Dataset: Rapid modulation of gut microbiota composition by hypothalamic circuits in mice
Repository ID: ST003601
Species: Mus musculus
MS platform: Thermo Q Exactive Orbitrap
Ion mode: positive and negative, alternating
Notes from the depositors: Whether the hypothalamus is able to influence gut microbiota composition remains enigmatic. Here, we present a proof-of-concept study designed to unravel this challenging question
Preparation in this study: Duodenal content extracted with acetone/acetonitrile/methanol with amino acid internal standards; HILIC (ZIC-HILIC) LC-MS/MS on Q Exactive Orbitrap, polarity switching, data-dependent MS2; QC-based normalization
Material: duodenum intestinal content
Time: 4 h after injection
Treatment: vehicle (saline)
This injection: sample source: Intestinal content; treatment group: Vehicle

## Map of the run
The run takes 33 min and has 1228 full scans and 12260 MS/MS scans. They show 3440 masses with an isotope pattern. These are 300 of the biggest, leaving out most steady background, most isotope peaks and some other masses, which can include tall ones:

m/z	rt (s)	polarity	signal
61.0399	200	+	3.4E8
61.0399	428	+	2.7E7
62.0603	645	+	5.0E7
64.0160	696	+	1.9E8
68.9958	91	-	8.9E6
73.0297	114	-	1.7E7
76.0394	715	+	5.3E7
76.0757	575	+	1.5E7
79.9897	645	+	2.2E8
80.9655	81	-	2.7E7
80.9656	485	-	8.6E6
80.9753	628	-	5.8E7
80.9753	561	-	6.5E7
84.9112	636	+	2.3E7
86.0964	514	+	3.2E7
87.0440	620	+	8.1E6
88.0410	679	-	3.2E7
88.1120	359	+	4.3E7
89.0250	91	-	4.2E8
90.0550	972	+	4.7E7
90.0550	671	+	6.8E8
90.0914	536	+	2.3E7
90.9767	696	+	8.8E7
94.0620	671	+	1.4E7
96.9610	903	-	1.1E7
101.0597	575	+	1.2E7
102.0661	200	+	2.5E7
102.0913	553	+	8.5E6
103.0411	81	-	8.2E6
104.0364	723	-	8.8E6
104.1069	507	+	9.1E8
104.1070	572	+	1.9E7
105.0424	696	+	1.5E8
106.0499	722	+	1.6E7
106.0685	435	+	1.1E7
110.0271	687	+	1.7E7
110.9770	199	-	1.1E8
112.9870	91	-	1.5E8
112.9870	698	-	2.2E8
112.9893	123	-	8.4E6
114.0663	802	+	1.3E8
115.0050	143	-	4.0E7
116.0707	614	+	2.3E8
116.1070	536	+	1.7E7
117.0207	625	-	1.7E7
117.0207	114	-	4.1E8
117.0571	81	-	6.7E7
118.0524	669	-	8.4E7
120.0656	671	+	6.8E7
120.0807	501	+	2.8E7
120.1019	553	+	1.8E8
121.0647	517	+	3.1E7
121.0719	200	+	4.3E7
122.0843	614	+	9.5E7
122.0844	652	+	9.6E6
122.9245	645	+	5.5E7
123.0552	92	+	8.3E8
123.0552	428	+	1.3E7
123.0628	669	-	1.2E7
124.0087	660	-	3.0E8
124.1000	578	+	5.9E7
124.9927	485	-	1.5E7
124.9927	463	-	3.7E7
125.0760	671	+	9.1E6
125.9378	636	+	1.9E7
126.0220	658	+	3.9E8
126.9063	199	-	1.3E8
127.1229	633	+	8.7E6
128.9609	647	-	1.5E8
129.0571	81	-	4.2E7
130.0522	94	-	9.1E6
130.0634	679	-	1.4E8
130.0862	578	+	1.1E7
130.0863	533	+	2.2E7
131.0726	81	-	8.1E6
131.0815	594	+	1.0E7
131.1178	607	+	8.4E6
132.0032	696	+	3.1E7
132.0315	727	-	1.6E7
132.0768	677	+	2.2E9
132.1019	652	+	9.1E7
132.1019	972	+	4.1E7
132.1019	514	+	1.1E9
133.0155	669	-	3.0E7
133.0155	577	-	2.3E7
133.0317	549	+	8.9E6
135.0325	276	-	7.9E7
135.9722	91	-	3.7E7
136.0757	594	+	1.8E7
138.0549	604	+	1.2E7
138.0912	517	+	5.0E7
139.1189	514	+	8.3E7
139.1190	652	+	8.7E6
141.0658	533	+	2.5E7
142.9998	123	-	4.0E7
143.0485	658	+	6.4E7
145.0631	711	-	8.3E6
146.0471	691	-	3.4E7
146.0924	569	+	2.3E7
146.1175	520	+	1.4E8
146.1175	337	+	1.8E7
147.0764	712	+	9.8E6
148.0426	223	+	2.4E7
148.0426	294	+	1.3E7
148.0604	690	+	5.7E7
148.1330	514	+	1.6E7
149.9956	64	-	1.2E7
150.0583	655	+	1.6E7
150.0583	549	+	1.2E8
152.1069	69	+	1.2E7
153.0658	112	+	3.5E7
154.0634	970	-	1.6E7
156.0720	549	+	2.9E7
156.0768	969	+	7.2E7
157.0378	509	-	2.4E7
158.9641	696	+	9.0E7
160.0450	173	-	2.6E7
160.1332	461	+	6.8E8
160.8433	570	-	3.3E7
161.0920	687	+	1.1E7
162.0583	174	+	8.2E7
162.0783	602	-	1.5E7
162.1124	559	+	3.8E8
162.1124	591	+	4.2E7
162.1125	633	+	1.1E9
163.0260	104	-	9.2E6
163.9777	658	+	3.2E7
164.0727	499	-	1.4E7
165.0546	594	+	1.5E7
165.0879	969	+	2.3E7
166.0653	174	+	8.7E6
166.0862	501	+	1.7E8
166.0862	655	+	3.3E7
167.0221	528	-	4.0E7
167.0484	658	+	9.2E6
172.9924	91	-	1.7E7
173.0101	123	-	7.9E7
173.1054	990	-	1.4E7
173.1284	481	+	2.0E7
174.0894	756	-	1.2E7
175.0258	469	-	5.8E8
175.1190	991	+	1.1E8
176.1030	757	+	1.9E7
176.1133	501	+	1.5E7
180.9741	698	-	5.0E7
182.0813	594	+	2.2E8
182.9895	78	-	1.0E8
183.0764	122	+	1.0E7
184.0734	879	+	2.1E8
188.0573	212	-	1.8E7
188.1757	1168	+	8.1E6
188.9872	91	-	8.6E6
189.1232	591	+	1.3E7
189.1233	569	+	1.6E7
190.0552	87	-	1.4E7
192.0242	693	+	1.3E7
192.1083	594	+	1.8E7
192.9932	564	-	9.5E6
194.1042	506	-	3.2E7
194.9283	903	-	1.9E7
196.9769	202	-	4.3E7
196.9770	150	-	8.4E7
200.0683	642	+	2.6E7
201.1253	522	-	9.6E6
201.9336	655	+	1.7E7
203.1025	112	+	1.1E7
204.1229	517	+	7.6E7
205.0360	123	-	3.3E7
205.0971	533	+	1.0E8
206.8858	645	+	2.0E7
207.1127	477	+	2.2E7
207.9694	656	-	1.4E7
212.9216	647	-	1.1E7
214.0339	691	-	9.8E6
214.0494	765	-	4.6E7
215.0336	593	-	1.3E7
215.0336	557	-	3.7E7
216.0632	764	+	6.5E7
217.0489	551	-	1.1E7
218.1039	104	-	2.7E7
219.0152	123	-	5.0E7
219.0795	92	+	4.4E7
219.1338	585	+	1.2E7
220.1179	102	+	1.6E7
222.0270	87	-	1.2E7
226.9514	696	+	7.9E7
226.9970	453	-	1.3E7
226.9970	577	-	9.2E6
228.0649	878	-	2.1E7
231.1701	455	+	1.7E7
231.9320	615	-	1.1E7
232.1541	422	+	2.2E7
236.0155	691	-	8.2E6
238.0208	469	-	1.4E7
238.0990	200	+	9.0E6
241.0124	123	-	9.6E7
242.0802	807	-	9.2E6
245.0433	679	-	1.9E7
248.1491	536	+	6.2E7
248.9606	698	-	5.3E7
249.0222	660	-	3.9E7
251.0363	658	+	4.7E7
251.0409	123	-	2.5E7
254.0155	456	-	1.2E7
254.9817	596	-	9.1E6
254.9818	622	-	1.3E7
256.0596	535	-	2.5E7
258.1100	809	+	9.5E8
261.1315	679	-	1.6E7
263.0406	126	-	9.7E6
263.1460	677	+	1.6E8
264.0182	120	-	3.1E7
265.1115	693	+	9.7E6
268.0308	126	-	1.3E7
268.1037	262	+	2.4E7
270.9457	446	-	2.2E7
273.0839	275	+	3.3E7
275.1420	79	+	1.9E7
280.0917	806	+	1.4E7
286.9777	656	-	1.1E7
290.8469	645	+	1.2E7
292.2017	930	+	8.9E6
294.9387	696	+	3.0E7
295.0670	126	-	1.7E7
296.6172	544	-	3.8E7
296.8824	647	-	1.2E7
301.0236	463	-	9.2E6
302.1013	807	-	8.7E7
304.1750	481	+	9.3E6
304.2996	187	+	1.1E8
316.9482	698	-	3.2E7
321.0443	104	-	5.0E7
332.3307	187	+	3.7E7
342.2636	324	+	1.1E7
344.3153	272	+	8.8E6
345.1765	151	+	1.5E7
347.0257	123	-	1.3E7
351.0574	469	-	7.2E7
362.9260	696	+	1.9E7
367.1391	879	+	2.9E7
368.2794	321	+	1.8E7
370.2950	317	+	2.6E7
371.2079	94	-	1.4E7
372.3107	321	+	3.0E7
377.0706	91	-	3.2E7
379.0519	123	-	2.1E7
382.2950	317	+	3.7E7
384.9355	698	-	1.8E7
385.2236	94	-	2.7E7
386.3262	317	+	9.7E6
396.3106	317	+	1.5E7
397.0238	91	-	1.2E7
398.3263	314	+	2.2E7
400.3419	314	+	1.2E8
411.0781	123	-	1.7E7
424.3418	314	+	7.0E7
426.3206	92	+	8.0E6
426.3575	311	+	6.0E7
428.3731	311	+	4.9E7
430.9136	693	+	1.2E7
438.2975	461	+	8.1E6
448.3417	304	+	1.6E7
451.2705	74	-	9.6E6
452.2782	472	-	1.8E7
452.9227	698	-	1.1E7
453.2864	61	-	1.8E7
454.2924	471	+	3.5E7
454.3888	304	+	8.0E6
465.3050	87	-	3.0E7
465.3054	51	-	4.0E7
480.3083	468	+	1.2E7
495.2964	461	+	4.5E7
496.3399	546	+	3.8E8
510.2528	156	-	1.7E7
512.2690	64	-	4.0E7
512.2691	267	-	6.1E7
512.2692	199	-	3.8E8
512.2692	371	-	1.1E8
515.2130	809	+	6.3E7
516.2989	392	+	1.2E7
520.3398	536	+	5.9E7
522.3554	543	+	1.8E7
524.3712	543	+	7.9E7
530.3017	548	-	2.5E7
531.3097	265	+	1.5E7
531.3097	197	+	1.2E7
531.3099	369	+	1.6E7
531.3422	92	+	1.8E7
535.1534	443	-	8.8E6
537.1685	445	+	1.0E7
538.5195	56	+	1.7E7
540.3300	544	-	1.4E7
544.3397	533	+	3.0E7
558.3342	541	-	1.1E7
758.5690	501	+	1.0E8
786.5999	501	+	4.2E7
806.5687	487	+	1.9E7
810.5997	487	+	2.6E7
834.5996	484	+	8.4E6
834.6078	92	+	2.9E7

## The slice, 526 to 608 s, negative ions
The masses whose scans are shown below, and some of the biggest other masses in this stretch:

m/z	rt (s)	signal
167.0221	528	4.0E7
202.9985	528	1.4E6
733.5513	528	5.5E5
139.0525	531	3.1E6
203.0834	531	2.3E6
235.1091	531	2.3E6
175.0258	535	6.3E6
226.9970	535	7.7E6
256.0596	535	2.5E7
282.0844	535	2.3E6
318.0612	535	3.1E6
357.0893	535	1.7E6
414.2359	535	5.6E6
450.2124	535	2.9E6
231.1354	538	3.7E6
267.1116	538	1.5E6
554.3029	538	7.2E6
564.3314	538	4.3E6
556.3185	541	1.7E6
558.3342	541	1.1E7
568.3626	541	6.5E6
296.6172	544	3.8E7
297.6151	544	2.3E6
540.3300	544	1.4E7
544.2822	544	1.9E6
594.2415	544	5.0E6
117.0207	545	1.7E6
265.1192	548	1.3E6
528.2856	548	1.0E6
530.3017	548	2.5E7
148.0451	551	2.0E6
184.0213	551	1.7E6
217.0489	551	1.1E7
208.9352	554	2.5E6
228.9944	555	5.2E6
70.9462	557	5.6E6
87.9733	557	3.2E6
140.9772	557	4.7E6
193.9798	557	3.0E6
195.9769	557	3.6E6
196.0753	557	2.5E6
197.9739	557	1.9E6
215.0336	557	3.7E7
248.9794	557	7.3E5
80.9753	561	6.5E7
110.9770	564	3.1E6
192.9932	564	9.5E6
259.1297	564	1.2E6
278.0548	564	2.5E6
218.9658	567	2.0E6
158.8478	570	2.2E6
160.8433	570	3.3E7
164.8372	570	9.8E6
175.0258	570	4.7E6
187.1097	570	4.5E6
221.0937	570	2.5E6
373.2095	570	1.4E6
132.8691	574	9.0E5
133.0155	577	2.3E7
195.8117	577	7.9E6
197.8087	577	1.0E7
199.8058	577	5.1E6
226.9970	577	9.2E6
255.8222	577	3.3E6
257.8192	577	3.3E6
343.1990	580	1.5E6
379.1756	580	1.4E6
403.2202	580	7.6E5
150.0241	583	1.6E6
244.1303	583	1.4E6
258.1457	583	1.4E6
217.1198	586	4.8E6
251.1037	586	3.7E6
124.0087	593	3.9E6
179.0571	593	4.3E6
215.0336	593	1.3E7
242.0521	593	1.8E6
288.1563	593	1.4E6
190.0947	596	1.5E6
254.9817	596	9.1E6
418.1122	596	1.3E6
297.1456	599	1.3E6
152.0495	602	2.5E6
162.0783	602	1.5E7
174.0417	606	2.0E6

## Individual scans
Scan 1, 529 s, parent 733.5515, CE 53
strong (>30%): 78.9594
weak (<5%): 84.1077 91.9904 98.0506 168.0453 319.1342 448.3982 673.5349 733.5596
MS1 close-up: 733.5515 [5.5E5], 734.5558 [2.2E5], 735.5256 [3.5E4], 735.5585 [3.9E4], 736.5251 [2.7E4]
The ion is C39H78N2O8P-.
Peak formulas, by exact mass:
- 78.9594: O3P-
- 733.5596: C39H78N2O8P- (precursor)

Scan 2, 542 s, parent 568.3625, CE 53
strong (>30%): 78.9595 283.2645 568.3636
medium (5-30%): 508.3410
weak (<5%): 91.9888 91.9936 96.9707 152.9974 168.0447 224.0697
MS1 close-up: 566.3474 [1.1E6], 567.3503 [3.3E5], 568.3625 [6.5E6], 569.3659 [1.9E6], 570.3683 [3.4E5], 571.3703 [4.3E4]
LPC 18:0, C26H54NO7P, [M+HCOO]-; lysophosphatidylcholine by its class-specific fragments.
Peak formulas, by exact mass:
- 78.9595: O3P-
- 283.2645: C18H35O2-
- 508.3410: C25H51NO7P- (loss of C2H4O2)
- 568.3636: C27H55NO9P- (precursor)

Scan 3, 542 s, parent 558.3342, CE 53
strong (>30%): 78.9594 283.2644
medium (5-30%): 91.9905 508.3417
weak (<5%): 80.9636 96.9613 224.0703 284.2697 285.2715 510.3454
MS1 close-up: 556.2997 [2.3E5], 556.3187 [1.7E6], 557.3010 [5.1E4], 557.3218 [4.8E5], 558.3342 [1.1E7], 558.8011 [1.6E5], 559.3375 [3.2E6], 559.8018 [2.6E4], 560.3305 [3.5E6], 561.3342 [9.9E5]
Comes out with scan 2, and the two masses fit one molecule, C26H54NO7P, as [M+HCOO]- there and [M+Cl]- here. A weak lead: LPC 18:0, C26H54NO7P, [M+Cl]-.
Peak formulas, by exact mass:
- 283.2644: C18H35O2-

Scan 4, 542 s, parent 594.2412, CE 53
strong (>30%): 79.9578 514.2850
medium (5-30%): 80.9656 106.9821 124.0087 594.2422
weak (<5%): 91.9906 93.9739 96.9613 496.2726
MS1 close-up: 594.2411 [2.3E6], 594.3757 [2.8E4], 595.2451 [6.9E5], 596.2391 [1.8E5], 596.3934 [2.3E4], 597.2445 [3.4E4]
C26H44NO10S2-; most likely C26H45NO10S2 as [M-H]-. No structure assigned. Likely class: Steroids and steroid derivatives.
Peak formulas, by exact mass:
- 80.9656: HO3S-
- 514.2850: C26H44NO7S- (loss of SO3)
- 594.2422: C26H44NO10S2- (precursor)
Ranked candidates for C26H45NO10S2 [M-H]-:
- CC(CCC(=O)NCCS(=O)(=O)O)C1CCC2C3C(OS(=O)(=O)O)CC4CC(O)CCC4(C)C3CC(O)C12C (0.13)
- CC(CCC(=O)NCCS(=O)(=O)O)C1CCC2C3C(OS(=O)(=O)O)C(O)C4CC(O)CCC4(C)C3CCC12C (0.11)
- 3-Sulfocholyltaurine, CC(CCC(=O)NCCS(=O)(=O)O)C1CCC2C3C(O)CC4CC(OS(=O)(=O)O)CCC4(C)C3CC(O)C12C (0.10)
- none of these (0.66)

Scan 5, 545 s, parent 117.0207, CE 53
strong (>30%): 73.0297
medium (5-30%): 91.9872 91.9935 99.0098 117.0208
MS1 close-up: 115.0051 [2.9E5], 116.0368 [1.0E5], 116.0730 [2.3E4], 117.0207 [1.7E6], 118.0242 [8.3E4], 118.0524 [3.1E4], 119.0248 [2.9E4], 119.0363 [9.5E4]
Best ion formula, uncertain: C5HN4-. Another ion of the same compound would help confirm this.

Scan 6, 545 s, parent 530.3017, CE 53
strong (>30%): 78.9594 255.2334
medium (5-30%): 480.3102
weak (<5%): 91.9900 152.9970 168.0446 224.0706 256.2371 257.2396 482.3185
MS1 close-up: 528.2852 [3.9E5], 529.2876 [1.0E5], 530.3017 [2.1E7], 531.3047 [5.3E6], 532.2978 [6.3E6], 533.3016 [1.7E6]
Likely the lipid LPC 16:0 (C24H50NO7P, [M+Cl]-).
Peak formulas, by exact mass:
- 255.2334: C16H31O2-

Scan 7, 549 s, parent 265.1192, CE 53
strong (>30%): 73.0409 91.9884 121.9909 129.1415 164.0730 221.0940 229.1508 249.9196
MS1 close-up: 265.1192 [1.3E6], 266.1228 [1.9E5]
The ion is C13H17N2O4-. A better scan would help confirm this.

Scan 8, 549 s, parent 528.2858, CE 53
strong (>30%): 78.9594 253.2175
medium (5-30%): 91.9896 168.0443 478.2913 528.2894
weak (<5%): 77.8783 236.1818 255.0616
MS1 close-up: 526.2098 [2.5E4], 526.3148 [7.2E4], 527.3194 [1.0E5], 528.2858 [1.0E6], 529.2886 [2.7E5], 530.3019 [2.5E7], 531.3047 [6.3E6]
A weak lead: LPC 16:1, C24H48NO7P, [M+Cl]-.
Peak formulas, by exact mass:
- 168.0443: C5H11ClNO3-
- 253.2175: C16H29O2-
- 528.2894: C24H48ClNO7P- (precursor)

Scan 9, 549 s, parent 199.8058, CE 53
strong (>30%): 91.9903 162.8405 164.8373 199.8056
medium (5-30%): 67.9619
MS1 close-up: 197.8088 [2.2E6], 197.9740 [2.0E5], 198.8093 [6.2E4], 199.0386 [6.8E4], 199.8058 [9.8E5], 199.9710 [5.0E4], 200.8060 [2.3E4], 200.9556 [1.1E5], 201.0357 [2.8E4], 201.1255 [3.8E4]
Reads as inorganic or metal-containing ion. A better scan would help confirm this.

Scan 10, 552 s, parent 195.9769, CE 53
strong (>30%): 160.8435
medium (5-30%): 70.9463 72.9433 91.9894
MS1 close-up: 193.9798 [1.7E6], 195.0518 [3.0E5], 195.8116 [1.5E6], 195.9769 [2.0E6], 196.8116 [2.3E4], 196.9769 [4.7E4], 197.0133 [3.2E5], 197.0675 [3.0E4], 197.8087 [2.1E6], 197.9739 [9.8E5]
Reads as inorganic or metal-containing ion. A better scan would help confirm this.

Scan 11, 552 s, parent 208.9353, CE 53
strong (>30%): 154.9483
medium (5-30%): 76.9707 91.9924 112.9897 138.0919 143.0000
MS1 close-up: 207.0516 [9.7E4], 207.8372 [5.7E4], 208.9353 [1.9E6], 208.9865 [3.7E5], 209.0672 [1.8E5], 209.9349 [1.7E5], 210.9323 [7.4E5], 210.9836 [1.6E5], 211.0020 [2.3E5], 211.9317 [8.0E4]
Reads as inorganic or metal-containing ion.

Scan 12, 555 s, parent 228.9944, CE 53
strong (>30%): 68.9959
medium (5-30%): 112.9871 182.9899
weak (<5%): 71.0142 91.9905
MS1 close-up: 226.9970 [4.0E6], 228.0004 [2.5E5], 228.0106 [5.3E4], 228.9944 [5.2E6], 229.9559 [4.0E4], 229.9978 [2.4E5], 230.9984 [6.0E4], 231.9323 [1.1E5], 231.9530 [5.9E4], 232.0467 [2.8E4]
Best ion formula, uncertain: C4H3F6O4-.
Peak formulas, by exact mass:
- 68.9959: CF3-

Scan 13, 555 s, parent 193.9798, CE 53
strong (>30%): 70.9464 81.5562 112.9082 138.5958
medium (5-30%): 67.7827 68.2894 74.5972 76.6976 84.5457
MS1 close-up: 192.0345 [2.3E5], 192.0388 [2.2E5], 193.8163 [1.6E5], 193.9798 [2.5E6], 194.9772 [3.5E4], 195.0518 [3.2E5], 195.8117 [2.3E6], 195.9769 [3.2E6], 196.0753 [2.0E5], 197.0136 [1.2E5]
Reads as inorganic or metal-containing ion. A better scan would help confirm this.

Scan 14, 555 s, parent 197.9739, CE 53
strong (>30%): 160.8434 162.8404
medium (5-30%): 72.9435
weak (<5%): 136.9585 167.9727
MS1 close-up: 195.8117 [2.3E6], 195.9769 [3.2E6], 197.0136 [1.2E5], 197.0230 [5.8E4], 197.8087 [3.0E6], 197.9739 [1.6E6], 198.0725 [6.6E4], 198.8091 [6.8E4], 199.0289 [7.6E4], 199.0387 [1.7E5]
Reads as inorganic or metal-containing ion. The spectrum may be mixed.

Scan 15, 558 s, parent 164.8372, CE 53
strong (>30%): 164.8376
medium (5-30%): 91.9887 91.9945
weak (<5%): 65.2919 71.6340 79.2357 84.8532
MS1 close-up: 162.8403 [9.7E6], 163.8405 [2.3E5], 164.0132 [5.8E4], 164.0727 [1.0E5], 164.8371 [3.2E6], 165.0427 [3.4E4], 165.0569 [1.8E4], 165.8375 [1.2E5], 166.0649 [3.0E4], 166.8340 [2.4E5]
Reads as inorganic or metal-containing ion. A better scan would help confirm this.

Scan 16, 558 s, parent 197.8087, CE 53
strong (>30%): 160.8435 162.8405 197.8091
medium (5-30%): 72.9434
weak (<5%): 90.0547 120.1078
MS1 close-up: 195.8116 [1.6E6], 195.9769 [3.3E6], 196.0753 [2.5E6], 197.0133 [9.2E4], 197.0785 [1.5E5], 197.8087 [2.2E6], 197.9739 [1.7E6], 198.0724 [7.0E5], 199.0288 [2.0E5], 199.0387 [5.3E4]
Reads as inorganic or metal-containing ion. A better scan would help confirm this. The spectrum may be mixed.

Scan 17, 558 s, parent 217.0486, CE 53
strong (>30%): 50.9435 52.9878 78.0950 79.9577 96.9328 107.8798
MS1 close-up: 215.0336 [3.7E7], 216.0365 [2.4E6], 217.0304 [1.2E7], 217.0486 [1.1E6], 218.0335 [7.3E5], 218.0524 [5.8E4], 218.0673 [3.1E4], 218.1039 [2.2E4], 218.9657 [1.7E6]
Best ion formula, uncertain: C6H14ClO6-. A better scan would help confirm this. Some main peaks are unassigned, so the spectrum may be mixed. The spectrum may be mixed.

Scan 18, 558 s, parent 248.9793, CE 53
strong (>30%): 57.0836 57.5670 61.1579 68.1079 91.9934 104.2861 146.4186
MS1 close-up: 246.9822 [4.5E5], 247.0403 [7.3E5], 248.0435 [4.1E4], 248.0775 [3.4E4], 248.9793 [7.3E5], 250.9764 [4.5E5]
Reads as inorganic or metal-containing ion. A better scan would help confirm this.

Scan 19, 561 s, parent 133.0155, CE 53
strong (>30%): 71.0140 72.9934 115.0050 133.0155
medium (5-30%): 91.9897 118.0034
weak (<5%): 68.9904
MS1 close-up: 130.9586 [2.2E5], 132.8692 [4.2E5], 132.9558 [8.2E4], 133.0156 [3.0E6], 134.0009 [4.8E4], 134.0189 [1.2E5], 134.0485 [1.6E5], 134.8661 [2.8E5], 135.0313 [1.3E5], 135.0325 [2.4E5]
Neutral losses: H2O to 115.0050, C2H4O2 to 72.9934. Low-mass fragments fit 72.9934 C2HO3-, 71.0140 C3H3O2-.

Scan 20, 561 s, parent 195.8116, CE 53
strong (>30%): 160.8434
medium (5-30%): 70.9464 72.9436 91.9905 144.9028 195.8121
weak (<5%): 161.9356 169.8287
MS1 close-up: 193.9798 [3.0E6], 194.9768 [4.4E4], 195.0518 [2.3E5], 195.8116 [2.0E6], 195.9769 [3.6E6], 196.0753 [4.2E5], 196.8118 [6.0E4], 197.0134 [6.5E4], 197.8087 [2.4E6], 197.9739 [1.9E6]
Reads as inorganic or metal-containing ion. The spectrum may be mixed.

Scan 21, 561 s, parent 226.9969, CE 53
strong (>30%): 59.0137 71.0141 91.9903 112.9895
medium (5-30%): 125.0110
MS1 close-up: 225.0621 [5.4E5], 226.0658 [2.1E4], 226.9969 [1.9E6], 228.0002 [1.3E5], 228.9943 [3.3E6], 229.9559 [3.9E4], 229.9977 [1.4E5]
Low-mass fragments fit 71.0141 C3H3O2-, 59.0137 C2H3O2-.

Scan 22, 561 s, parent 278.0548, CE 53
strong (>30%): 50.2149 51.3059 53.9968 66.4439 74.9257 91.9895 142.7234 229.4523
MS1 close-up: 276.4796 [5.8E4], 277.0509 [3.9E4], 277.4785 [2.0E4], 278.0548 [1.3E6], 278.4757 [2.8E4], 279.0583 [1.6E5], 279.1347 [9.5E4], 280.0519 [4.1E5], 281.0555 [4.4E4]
Best ion formula, uncertain: C8H13N3O6P-. Some main peaks are unassigned, so the spectrum may be mixed.

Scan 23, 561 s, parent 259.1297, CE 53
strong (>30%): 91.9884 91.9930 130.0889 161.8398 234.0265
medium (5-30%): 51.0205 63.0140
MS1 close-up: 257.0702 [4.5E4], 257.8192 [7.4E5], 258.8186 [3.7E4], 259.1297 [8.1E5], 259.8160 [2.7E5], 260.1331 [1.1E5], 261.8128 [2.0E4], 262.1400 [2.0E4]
The ion is C11H19N2O5-. A better scan would help confirm this. Some main peaks are unassigned, so the spectrum may be mixed.

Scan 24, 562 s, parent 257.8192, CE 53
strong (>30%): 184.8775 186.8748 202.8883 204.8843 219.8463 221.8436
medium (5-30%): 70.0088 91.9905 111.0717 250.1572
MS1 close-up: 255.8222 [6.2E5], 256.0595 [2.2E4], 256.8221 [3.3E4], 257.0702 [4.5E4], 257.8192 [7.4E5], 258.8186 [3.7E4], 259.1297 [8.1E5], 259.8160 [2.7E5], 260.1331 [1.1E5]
Reads as inorganic or metal-containing ion.

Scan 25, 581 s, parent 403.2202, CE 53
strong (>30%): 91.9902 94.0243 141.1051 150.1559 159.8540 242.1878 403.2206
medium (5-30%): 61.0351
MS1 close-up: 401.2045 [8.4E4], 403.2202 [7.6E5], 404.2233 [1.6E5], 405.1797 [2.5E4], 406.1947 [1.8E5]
Best ion formula, uncertain: C17H31N4O7-. Another ion of the same compound would help confirm this.

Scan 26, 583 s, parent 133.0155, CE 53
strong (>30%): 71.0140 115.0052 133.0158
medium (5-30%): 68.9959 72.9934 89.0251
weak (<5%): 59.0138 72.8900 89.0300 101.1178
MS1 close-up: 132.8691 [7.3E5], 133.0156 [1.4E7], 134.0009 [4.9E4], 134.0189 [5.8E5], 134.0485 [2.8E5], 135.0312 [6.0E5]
Best ion formula, uncertain: C5HN4O-. A better scan would help confirm this.

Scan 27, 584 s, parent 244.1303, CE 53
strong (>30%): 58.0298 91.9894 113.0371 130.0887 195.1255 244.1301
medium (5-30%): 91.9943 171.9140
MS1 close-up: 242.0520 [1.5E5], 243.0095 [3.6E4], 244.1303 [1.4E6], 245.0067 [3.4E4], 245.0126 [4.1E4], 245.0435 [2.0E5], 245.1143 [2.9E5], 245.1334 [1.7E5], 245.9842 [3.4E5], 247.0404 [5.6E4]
The ion is C10H18N3O4-.

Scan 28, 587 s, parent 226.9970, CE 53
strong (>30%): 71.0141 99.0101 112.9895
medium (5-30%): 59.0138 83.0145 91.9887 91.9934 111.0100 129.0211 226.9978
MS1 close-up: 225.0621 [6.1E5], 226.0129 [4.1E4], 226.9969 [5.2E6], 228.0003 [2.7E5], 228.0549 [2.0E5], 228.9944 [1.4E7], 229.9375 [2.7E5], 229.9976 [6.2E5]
Neutral losses: H3PO4 to 129.0211. Low-mass fragments fit 71.0141 C3H3O2-, 59.0138 C2H3O2-.

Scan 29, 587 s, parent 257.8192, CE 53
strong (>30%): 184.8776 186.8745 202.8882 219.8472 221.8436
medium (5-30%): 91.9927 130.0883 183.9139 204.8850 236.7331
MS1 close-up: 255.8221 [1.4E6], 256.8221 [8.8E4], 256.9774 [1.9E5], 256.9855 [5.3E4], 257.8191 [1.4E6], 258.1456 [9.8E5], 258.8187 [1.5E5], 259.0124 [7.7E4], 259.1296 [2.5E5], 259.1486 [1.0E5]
Reads as inorganic or metal-containing ion.

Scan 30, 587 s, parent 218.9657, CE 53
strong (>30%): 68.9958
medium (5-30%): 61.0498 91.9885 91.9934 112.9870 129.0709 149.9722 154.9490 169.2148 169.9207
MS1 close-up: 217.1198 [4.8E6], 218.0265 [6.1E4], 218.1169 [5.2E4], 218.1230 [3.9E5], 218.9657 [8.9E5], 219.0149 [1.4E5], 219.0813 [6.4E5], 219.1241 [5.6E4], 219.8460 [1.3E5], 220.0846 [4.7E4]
Neutral losses: CH2O2 + H2O to 154.9490.

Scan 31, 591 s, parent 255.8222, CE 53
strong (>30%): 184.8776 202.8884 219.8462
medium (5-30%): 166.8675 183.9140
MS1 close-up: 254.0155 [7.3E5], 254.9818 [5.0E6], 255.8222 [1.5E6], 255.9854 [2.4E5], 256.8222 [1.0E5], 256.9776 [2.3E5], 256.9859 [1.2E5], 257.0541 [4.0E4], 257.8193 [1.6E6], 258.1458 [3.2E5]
Reads as inorganic or metal-containing ion.

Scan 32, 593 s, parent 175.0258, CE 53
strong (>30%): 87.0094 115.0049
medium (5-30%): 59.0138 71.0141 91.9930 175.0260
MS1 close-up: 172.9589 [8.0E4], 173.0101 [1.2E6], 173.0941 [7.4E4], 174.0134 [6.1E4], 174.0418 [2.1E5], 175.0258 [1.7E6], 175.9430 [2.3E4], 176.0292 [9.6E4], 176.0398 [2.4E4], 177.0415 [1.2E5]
The ion at 87.0094 would be the monomer if this is a proton-bound dimer. Neutral losses: C2H4O2 to 115.0049. Low-mass fragments fit 71.0141 C3H3O2-, 59.0138 C2H3O2-.

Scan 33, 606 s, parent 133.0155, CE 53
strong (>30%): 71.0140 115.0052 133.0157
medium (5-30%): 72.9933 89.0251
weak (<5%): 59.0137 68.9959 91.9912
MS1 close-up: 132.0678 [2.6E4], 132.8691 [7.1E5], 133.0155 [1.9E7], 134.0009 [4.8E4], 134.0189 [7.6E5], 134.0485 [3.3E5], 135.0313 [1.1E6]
Best ion formula, uncertain: C5HN4O-. A better scan would help confirm this.

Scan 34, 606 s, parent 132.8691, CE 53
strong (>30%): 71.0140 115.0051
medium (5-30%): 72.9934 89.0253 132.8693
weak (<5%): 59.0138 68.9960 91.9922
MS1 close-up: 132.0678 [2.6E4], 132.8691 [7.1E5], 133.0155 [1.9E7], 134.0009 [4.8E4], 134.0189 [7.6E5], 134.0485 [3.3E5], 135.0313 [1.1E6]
Not annotated. The spectrum may be mixed.

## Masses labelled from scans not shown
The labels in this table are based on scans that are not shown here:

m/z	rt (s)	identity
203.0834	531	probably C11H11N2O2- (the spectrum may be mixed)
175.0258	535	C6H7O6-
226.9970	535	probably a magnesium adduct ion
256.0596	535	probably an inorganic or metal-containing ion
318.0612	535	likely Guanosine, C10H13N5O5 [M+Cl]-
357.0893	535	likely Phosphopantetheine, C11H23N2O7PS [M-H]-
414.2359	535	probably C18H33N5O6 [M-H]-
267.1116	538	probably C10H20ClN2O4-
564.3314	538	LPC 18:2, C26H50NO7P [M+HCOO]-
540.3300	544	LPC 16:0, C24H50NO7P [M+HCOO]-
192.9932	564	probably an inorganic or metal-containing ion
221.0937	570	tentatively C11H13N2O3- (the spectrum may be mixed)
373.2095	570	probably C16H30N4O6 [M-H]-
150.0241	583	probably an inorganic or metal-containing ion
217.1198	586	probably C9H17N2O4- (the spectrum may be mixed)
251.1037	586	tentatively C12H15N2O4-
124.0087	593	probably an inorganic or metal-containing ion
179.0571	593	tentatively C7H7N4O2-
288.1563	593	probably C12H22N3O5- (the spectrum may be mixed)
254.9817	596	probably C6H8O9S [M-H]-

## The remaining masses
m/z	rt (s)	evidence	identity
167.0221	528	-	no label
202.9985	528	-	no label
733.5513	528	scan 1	C39H78N2O8P-
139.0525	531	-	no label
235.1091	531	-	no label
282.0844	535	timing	probably [M-H]- of the molecule that gives 318.0612 (likely Guanosine)
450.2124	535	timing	probably [M+Cl]- of the molecule that gives 414.2359 (C18H33N5O6)
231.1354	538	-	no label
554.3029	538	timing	probably [M+Cl]- of the molecule that gives 564.3314 (LPC 18:2)
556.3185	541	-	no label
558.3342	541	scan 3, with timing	probably [M+Cl]- of the molecule that gives 568.3626 (LPC 18:0)
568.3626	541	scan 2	LPC 18:0, C26H54NO7P [M+HCOO]-
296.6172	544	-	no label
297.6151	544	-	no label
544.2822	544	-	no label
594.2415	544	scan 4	probably C26H45NO10S2 [M-H]-
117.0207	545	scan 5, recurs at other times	tentatively C5HN4- (perhaps background, or a peak's tail)
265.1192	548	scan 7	probably C13H17N2O4-
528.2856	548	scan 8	tentatively LPC 16:1, C24H48NO7P [M+Cl]-
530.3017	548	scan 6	likely LPC 16:0, C24H50NO7P [M+Cl]-
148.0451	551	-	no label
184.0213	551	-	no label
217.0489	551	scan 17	tentatively C6H14ClO6- (the spectrum may be mixed)
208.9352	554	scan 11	probably an inorganic or metal-containing ion
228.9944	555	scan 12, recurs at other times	tentatively C4H3F6O4- (perhaps background, or a peak's tail)
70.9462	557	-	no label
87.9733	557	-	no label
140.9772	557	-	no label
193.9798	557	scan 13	probably an inorganic or metal-containing ion
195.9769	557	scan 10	probably an inorganic or metal-containing ion
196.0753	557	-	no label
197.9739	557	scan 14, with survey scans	probably an isotope peak of 195.9769
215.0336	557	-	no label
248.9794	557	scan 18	probably an inorganic or metal-containing ion
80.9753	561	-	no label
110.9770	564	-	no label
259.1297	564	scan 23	probably C11H19N2O5- (the spectrum may be mixed)
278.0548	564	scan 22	tentatively C8H13N3O6P- (the spectrum may be mixed)
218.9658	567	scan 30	no label
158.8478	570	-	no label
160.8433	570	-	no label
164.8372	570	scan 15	probably an inorganic or metal-containing ion
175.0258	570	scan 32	no label
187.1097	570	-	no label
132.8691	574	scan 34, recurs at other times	no label (perhaps background, or a peak's tail)
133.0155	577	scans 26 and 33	tentatively C5HN4O-
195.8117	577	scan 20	probably an inorganic or metal-containing ion
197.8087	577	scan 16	probably an inorganic or metal-containing ion
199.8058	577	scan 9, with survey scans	probably an isotope peak of 197.8087
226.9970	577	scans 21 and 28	no label
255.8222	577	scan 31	probably an inorganic or metal-containing ion
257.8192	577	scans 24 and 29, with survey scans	probably an isotope peak of 255.8222
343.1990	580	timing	probably [M-H]- of the molecule that gives 403.2202 (tentatively C15H28N4O5)
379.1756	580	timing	probably [M+Cl]- of the molecule that gives 403.2202 (tentatively C15H28N4O5)
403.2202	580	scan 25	tentatively C17H31N4O7-, which with 343.1990 and 379.1756 fits [M+CH3COO]- of C15H28N4O5
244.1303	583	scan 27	probably C10H18N3O4-
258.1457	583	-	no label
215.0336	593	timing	probably [M+Cl]- of the molecule that gives 179.0571 (tentatively C7H8N4O2)
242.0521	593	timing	probably [M+NO3]- of the molecule that gives 179.0571 (tentatively C7H8N4O2)
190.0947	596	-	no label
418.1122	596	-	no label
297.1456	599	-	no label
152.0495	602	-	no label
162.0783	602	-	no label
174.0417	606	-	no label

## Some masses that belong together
- At 535 s, 2 masses probably come from one molecule, likely Guanosine (C10H13N5O5): 318.0612 [M+Cl]- and 282.0844 [M-H]-.
- At 535 s, 2 masses probably come from one molecule, C18H33N5O6: 414.2359 [M-H]- and 450.2124 [M+Cl]-.
- At 538 s, 2 masses probably come from one molecule, LPC 18:2 (C26H50NO7P): 564.3314 [M+HCOO]- and 554.3029 [M+Cl]-.
- At 541 s, 2 masses probably come from one molecule, LPC 18:0 (C26H54NO7P): 568.3626 [M+HCOO]- and 558.3342 [M+Cl]-.
- At 580 s, 3 masses probably come from one molecule, C15H28N4O5: 403.2202 [M+CH3COO]-, 343.1990 [M-H]- and 379.1756 [M+Cl]-.
- At 593 s, 3 masses probably come from one molecule, C7H8N4O2: 179.0571 [M-H]-, 215.0336 [M+Cl]- and 242.0521 [M+NO3]-.